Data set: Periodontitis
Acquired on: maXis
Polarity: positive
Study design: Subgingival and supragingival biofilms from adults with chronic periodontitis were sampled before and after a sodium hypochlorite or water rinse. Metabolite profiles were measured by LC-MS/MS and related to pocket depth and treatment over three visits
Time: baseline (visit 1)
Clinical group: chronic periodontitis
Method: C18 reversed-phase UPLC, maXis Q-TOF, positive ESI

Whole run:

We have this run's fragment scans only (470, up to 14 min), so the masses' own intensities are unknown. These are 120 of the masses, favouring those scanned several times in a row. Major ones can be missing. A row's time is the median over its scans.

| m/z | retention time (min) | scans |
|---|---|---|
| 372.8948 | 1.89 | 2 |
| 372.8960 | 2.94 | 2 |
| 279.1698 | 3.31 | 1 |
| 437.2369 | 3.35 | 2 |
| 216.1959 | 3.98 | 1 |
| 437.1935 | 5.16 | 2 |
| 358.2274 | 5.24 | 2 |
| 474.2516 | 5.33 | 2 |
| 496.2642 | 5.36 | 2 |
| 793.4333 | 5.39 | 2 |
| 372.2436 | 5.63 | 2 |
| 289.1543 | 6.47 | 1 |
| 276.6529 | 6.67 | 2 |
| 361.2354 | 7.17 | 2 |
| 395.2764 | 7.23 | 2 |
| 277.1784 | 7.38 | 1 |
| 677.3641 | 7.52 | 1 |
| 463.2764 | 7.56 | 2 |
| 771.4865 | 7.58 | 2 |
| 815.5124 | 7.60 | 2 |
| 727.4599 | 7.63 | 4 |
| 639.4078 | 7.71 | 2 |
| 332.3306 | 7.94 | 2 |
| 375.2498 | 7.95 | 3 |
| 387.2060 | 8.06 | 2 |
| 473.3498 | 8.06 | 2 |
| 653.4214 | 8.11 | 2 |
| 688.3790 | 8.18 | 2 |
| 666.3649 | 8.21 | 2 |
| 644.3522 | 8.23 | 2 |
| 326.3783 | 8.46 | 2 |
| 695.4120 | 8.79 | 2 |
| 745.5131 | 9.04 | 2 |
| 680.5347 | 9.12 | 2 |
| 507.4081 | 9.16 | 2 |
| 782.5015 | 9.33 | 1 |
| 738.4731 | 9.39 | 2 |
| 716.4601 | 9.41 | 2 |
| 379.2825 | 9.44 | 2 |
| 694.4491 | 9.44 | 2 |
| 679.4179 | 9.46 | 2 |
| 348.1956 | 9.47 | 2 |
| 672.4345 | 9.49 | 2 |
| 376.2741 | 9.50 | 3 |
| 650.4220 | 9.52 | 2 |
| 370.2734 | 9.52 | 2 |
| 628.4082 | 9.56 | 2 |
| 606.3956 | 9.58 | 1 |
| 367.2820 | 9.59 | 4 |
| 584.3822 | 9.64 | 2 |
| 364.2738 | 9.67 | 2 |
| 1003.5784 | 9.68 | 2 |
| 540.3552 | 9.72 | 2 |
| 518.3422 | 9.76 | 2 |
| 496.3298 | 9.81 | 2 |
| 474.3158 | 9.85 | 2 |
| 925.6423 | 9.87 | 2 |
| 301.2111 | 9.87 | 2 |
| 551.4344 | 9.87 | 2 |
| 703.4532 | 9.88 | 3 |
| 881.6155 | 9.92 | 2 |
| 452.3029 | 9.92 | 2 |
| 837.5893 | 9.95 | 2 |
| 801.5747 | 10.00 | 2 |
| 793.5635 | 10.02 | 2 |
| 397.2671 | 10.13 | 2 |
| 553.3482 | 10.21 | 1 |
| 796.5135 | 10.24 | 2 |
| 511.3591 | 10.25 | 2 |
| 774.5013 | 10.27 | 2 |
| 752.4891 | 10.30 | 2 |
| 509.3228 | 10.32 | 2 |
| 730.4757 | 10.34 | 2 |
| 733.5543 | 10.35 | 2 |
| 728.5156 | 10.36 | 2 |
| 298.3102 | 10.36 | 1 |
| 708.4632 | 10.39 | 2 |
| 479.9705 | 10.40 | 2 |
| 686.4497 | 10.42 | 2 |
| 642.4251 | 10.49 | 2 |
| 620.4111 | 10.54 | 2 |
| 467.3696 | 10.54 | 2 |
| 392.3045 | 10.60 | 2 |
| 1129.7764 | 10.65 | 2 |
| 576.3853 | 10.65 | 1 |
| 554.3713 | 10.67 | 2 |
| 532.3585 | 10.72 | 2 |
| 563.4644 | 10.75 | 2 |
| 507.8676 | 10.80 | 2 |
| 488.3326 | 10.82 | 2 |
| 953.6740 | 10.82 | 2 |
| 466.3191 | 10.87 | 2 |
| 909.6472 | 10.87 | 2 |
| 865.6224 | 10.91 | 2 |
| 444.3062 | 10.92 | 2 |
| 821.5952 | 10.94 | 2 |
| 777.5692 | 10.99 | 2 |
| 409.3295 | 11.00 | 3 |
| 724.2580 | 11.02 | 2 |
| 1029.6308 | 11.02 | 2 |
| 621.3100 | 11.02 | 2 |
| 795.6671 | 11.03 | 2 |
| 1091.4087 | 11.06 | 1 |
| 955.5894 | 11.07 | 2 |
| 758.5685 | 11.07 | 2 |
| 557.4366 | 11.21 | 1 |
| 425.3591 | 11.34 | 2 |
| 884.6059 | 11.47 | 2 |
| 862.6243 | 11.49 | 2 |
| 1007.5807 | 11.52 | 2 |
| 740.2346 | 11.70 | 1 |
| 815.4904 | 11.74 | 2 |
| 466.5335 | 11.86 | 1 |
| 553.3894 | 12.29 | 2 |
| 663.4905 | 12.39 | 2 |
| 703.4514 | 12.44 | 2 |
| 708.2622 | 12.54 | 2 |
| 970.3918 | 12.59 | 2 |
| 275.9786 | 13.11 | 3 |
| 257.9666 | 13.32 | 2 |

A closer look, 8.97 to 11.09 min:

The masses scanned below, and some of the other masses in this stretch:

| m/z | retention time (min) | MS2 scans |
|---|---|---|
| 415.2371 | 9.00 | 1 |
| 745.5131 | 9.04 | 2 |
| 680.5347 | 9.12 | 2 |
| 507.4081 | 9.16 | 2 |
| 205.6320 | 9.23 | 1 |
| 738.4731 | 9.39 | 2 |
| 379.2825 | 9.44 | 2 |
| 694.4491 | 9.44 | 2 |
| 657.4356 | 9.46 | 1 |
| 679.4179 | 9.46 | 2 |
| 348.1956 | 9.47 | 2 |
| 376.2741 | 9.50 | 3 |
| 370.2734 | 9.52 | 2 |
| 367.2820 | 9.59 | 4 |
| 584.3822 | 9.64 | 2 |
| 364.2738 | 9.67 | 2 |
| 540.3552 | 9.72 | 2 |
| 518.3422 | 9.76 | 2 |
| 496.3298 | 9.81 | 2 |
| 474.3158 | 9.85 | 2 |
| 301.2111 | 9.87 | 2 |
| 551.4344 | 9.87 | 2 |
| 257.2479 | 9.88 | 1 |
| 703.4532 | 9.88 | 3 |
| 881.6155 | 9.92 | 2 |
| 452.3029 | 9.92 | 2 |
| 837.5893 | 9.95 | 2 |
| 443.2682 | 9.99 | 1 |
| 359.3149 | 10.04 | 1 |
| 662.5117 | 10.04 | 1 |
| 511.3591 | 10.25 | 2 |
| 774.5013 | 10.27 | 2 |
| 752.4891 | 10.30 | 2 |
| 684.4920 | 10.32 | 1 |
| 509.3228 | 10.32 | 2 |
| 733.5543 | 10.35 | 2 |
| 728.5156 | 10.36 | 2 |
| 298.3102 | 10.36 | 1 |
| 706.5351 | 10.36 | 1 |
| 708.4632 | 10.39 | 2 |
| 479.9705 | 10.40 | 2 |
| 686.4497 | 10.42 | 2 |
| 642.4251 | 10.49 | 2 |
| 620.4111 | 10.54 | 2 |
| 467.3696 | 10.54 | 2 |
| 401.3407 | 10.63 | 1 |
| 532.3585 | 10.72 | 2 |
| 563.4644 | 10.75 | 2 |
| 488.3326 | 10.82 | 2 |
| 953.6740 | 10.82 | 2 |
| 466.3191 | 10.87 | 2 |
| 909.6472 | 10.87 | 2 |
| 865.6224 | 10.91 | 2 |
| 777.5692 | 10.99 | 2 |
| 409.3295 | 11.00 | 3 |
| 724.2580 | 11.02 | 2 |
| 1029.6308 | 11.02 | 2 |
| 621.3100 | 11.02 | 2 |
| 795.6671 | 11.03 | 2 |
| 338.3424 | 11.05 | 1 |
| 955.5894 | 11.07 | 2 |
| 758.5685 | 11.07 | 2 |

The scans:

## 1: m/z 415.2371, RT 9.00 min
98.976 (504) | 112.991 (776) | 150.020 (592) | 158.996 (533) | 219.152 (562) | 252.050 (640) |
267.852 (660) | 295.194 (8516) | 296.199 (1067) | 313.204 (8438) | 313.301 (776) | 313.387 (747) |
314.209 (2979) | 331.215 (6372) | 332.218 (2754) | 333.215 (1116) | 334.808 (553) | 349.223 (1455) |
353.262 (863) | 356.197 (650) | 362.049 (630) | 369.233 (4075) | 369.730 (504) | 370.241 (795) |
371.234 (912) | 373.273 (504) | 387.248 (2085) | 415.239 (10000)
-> Losses from the precursor: CH2O2 to 369.233. Tentative formulas, best first: C19H35N4O4S+, score 0.13. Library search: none.

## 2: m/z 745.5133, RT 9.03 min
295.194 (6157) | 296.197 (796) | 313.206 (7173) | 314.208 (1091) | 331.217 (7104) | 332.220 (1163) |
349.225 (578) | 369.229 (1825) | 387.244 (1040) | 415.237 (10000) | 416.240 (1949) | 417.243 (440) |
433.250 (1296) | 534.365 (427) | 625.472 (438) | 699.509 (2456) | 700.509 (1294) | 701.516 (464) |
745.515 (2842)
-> Losses from the precursor: CH2O2 to 699.509. Tentative formulas, best first: C46H69N2O6+, score 0.10. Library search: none.

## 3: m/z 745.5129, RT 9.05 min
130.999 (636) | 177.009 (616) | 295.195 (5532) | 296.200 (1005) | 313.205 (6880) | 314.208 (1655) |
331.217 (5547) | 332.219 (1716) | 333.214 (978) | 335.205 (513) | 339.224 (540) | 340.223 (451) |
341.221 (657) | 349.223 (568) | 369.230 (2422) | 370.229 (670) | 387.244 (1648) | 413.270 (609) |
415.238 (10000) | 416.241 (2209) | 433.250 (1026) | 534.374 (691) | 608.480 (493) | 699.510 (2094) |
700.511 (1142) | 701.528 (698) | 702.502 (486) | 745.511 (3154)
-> Losses from the precursor: CH2O2 to 699.510. Tentative formulas, best first: C46H69N2O6+, score 0.11. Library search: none.

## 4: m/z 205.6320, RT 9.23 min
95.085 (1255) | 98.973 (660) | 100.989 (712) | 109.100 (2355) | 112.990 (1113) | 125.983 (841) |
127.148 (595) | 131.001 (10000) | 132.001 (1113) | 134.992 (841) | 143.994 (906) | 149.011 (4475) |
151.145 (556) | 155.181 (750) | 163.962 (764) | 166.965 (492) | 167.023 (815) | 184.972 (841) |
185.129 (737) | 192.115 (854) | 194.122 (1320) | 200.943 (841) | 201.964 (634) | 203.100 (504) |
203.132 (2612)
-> Formula: undetermined. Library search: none.

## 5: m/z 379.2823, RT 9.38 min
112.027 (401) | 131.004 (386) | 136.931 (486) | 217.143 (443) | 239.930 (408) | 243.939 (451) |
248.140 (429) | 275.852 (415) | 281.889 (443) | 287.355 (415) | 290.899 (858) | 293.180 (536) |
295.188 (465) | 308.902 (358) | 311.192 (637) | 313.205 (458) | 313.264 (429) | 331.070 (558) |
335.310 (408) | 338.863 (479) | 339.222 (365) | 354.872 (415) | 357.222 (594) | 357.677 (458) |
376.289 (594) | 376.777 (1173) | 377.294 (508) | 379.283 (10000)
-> Best ion formula, uncertain: C21H40NaO4+. Another ion of the same compound would help confirm this.

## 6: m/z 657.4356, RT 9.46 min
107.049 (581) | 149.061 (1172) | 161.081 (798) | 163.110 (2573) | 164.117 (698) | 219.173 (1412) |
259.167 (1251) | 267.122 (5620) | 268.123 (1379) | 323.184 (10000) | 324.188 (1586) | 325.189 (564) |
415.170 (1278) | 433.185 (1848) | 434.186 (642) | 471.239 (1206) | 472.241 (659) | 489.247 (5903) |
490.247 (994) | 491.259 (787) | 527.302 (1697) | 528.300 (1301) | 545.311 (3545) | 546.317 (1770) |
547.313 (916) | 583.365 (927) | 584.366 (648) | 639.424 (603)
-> Tentatively CC(C)(C)c1cc(CCC(=O)OCC(CO)(CO)COC(=O)CCc2cc(C(C)(C)C)c(O)c(C(C)(C)C)c2)cc(C(C)(C)C)c1O (C39H60O8, [M+H]+). Confidence 0.56. Likely class: Benzene and substituted derivatives. A better scan would help confirm this.
Peak formulas, by exact mass:
  107.049 C7H7O+
  149.061 C9H9O2+
  161.081 C7H13O4+
  163.110 C11H15O+
  219.173 C15H23O+
  259.167 C17H23O2+
  267.122 C14H19O5+
  323.184 C18H27O5+
  433.185 C23H29O8+
  471.239 C27H35O7+ loss of C12H26O
  489.247 C27H37O8+ loss of C12H24
  527.302 C31H43O7+ loss of C8H18O
  545.311 C31H45O8+ loss of C8H16
  583.365 C35H51O7+ loss of C4H10O
  639.424 C39H59O7+ loss of H2O
Candidates for C39H60O8 [M+H]+, with the chance of each:
  0.56 CC(C)(C)c1cc(CCC(=O)OCC(CO)(CO)COC(=O)CCc2cc(C(C)(C)C)c(O)c(C(C)(C)C)c2)cc(C(C)(C)C)c1O
  0.05 CC(C)(C)c1cc(CCC(=O)OCC(C)(COC(=O)CCc2cc(C(C)(C)C)c(O)c(C(C)(C)C)c2)C(O)O)cc(C(C)(C)C)c1O
  0.39 not listed

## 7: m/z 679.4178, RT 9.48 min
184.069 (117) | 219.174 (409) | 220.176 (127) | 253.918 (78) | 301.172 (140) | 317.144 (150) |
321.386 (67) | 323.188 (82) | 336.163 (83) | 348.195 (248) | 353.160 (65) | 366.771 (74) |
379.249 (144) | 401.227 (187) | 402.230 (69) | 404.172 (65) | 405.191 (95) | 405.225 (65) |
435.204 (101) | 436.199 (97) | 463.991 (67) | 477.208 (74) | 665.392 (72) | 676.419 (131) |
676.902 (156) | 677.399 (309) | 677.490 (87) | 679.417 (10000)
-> Comes out with scan 6, and together they fit one molecule, C39H60O8, as [M+H]+ there and [M+Na]+ here. That would make the ion C39H60NaO8+.

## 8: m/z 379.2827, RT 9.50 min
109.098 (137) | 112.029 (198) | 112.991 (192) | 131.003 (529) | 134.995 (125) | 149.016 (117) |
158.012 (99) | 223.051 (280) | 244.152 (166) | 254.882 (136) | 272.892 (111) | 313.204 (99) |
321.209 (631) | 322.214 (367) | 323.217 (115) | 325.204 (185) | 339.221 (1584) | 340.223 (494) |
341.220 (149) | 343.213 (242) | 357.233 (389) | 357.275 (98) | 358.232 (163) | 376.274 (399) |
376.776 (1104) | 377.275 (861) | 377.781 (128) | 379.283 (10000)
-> The ion is C21H40NaO4+. Another ion of the same compound would help confirm this.

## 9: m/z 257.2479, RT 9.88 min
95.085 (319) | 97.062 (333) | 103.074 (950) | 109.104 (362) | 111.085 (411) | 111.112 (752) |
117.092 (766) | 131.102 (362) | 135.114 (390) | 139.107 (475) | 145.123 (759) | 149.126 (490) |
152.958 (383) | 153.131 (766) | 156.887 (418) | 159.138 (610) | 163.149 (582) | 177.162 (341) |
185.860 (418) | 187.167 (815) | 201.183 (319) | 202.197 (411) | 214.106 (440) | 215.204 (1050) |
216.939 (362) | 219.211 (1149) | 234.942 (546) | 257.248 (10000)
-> The ion is C16H33O2+.

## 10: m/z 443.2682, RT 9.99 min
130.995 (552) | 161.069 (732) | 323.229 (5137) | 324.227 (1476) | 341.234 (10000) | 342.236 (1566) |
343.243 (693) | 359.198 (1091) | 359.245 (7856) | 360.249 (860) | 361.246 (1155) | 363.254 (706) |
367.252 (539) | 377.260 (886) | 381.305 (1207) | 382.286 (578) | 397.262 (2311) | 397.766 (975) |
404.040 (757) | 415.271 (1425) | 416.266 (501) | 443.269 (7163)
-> Losses from the precursor: CO to 415.271, CH2O2 to 397.262. Tentative formulas, best first: C21H39N4O4S+, score 0.17. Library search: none.

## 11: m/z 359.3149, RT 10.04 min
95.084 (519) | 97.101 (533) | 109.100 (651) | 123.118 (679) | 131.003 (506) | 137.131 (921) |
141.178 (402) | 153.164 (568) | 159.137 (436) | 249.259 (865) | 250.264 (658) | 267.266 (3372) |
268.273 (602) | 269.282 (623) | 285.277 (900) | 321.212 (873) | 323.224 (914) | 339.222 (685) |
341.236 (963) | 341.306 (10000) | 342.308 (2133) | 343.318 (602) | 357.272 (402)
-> Tentatively the lipid MG 18:0 (C21H42O4, [M+H]+). Confidence 0.65.
Peak formulas, by exact mass:
  97.101 C7H13+
  109.100 C8H13+
  123.118 C9H15+
  137.131 C10H17+
  153.164 C11H21+
  159.137 C9H19O2+
  249.259 C18H33+
  267.266 C18H35O+ loss of C3H8O3
  269.282 C18H37O+ loss of C3H6O3
  285.277 C18H37O2+ loss of C3H6O2
  341.306 C21H41O3+ loss of H2O

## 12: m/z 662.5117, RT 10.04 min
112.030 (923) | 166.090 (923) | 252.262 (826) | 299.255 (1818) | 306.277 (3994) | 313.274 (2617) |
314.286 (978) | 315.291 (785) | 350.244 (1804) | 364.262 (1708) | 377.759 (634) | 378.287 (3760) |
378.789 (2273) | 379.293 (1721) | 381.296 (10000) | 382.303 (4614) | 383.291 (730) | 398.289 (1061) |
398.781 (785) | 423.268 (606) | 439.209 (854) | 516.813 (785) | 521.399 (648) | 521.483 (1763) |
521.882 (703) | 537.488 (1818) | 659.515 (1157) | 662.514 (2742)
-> Best ion formula, uncertain: C36H73NO7P+.

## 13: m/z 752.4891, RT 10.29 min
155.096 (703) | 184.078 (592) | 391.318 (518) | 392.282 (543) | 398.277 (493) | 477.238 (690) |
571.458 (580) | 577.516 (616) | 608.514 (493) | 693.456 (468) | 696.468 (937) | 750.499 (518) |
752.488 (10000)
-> Best ion formula, uncertain: C41H71NO9P+. Confidence 0.53.
Peak formulas, by exact mass:
  184.078 C12H10NO+
  391.318 C25H43O3+
  392.282 C23H38NO4+
  477.238 C26H38O6P+
  693.456 C39H66O8P+ loss of C2H5NO
  696.468 C38H67NO8P+ loss of C3H4O
  752.488 precursor

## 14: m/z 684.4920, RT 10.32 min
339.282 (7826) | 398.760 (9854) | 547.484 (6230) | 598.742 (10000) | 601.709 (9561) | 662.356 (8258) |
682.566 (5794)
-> Best ion formula, uncertain: C36H72NNaO7P+. A better scan would help confirm this.

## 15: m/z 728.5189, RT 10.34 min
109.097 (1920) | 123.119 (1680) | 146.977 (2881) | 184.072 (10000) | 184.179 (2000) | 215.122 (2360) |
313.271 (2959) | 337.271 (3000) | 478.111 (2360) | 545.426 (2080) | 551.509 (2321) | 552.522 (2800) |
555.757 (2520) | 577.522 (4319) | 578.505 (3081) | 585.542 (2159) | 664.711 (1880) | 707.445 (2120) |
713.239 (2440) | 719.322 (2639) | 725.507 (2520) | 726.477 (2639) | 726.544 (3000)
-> Best ion formula, uncertain: C38H76NNaO8P+. Another ion of the same compound would help confirm this. Confidence 0.78.
Peak formulas, by exact mass:
  123.119 C9H15+
  313.271 C19H37O3+
  545.426 C29H63NaO5P+ loss of C9H13NO3
  551.509 C35H67O4+ loss of C3H9NNaO4P

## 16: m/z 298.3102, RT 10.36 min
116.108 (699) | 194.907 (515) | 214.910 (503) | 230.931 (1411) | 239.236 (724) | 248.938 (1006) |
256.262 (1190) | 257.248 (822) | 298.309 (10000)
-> Best ion formula, uncertain: C19H40NO+.

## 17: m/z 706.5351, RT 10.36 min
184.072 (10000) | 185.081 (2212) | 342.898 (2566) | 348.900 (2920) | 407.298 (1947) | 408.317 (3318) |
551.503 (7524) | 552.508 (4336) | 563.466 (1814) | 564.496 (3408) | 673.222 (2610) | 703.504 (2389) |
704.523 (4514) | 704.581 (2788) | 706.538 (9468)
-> Lipid: PC 30:0 (C38H76NO8P, [M+H]+). Sum composition; the individual chains are not resolved.
Peak formulas, by exact mass:
  184.072 C5H15NO4P+
  185.081 C9H13O4+
  551.503 C35H67O4+ loss of C3H10NO4P
  706.538 precursor

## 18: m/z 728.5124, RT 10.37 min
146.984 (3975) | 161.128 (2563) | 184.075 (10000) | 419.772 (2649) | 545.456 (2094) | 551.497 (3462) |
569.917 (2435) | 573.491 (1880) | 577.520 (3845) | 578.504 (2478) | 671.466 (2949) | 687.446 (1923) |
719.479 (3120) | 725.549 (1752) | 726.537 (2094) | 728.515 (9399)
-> Elutes with scan 17, and together they fit one molecule, C38H76NO8P, as [M+H]+ there and [M+Na]+ here. That would make the ion C38H76NNaO8P+.
Peak formulas, by exact mass:
  146.984 C4H4O4P+
  671.466 C35H69NaO8P+ loss of C3H7N
  728.515 precursor

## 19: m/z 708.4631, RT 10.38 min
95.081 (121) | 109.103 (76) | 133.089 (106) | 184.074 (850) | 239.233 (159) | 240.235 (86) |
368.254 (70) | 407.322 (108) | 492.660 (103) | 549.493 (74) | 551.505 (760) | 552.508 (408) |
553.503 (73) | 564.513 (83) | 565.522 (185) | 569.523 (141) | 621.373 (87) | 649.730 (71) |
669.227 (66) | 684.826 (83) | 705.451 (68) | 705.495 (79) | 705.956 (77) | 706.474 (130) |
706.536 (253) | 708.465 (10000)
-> Best ion formula, uncertain: C39H67NO8P+. A better scan would help confirm this.

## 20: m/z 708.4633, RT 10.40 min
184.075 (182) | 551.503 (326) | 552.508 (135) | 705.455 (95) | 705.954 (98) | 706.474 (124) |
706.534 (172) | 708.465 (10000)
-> Best ion formula, uncertain: C39H67NO8P+. A better scan would help confirm this.

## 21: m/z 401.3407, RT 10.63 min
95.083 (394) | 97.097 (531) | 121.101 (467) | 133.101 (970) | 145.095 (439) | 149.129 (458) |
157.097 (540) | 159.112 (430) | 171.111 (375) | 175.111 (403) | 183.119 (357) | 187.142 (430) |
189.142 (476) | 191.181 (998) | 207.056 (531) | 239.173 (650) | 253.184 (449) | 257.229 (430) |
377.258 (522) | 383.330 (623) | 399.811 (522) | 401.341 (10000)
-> Likely formula C27H44O2 ([M+H]+, ion C27H45O2+).

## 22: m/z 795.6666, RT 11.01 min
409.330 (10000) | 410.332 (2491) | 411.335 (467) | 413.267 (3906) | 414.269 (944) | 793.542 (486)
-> Best ion formula, uncertain: C46H92NaO8+. Confidence 0.66.

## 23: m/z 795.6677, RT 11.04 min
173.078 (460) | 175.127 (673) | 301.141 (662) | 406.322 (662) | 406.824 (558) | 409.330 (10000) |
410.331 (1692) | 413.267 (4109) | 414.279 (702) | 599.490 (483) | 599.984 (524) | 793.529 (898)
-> Best ion formula, uncertain: C46H92NaO8+. Confidence 0.66.
Peak formulas, by exact mass:
  173.078 C6H14NaO4+

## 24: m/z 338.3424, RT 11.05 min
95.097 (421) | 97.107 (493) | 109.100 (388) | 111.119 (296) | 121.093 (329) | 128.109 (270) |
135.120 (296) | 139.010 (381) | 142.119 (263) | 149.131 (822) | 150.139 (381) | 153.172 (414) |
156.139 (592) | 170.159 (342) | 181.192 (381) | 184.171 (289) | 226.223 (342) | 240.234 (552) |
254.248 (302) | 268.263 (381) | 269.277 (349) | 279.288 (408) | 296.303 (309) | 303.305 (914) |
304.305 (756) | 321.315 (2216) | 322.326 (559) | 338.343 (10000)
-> Tentatively the lipid FA 22:1 amide (C22H43NO, [M+H]+). Confidence 0.59.
Peak formulas, by exact mass:
  109.100 C8H13+
  111.119 C8H15+
  128.109 C7H14NO+
  156.139 C9H18NO+ loss of C13H26
  184.171 C11H22NO+ loss of C11H22
  240.234 C15H30NO+ loss of C7H14
  254.248 C16H32NO+ loss of C6H12
  268.263 C17H34NO+ loss of C5H10
  303.305 C22H39+ loss of H2O + NH3
  321.315 C22H41O+ loss of NH3
  338.343 precursor

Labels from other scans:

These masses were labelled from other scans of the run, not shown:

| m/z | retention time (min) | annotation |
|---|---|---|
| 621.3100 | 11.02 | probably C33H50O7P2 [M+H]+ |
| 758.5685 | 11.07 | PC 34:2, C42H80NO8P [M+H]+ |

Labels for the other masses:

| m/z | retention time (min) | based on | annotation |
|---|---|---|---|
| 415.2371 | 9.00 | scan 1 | unknown |
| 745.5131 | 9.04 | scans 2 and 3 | unknown |
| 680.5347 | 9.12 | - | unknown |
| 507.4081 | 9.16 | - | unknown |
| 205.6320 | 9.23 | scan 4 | unknown |
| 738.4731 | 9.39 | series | probably a PEG-type polymer or detergent, one of a series with steps of C2H4O |
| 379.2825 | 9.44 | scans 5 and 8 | tentatively C21H40NaO4+ |
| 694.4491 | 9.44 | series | probably a PEG-type polymer or detergent, one of a series with steps of C2H4O |
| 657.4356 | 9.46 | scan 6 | tentatively CC(C)(C)c1cc(CCC(=O)OCC(CO)(CO)COC(=O)CCc2cc(C(C)(C)C)c(O)c(C(C)(C)C)c2)cc(C(C)(C)C)c1O, C39H60O8 [M+H]+, usually a lab contaminant |
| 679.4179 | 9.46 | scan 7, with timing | probably [M+Na]+ of the molecule that gives 657.4356 (C39H60O8), usually a lab contaminant |
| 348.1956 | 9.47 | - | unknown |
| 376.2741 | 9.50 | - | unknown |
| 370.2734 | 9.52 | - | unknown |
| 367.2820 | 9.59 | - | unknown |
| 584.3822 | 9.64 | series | probably a PEG-type polymer or detergent, one of a series with steps of C2H4O |
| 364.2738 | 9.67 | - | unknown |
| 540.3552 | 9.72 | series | probably a PEG-type polymer or detergent, one of a series with steps of C2H4O |
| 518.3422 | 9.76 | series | probably a PEG-type polymer or detergent, one of a series with steps of C2H4O |
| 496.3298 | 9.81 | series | probably a PEG-type polymer or detergent, one of a series with steps of C2H4O |
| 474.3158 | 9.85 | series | probably a PEG-type polymer or detergent, one of a series with steps of C2H4O |
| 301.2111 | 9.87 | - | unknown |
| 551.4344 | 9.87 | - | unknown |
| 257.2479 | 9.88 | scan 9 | probably C16H33O2+ |
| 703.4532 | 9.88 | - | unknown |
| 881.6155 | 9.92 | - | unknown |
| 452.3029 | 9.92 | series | probably a PEG-type polymer or detergent, one of a series with steps of C2H4O |
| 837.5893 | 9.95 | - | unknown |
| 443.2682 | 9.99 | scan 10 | unknown |
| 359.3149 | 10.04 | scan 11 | tentatively MG 18:0, C21H42O4 [M+H]+ |
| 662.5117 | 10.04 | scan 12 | tentatively C36H73NO7P+ |
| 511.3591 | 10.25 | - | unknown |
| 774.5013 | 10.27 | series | probably a PEG-type polymer or detergent, one of a series with steps of C2H4O |
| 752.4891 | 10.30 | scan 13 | tentatively C41H71NO9P+, in a PEG-type series, so probably a contaminant |
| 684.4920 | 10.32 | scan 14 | tentatively C36H72NNaO7P+ |
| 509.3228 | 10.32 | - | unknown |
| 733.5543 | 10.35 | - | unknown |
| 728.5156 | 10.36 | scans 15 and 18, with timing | probably [M+Na]+ of the molecule that gives 706.5351 (PC 30:0) |
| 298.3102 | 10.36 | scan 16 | tentatively C19H40NO+ |
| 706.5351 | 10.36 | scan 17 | PC 30:0, C38H76NO8P [M+H]+ |
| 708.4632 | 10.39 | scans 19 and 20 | tentatively C39H67NO8P+, in a PEG-type series, so probably a contaminant |
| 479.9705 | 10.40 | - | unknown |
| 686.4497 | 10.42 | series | probably a PEG-type polymer or detergent, one of a series with steps of C2H4O |
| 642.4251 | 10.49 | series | probably a PEG-type polymer or detergent, one of a series with steps of C2H4O |
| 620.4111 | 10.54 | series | probably a PEG-type polymer or detergent, one of a series with steps of C2H4O |
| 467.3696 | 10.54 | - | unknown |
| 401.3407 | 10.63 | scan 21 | probably C27H44O2 [M+H]+ |
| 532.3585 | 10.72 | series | probably a PEG-type polymer or detergent, one of a series with steps of C2H4O |
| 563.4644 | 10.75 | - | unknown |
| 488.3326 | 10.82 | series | probably a PEG-type polymer or detergent, one of a series with steps of C2H4O |
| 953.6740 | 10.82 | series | probably a PEG-type polymer or detergent, one of a series with steps of C2H4O |
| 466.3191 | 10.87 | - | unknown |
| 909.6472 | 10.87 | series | probably a PEG-type polymer or detergent, one of a series with steps of C2H4O |
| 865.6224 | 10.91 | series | probably a PEG-type polymer or detergent, one of a series with steps of C2H4O |
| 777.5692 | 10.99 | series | probably a PEG-type polymer or detergent, one of a series with steps of C2H4O |
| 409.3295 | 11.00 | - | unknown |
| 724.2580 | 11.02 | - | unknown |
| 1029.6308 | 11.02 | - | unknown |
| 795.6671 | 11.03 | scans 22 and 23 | tentatively C46H92NaO8+ |
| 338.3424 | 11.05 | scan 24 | tentatively FA 22:1 amide, C22H43NO [M+H]+, usually a lab contaminant |
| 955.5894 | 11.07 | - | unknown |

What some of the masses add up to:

- At 9.46 min, 2 masses probably come from one molecule, tentatively CC(C)(C)c1cc(CCC(=O)OCC(CO)(CO)COC(=O)CCc2cc(C(C)(C)C)c(O)c(C(C)(C)C)c2)cc(C(C)(C)C)c1O (C39H60O8), usually a lab contaminant: 657.4356 [M+H]+ and 679.4179 [M+Na]+.
- At 10.36 min, 2 masses probably come from one molecule, PC 30:0 (C38H76NO8P): 706.5351 [M+H]+ and 728.5156 [M+Na]+.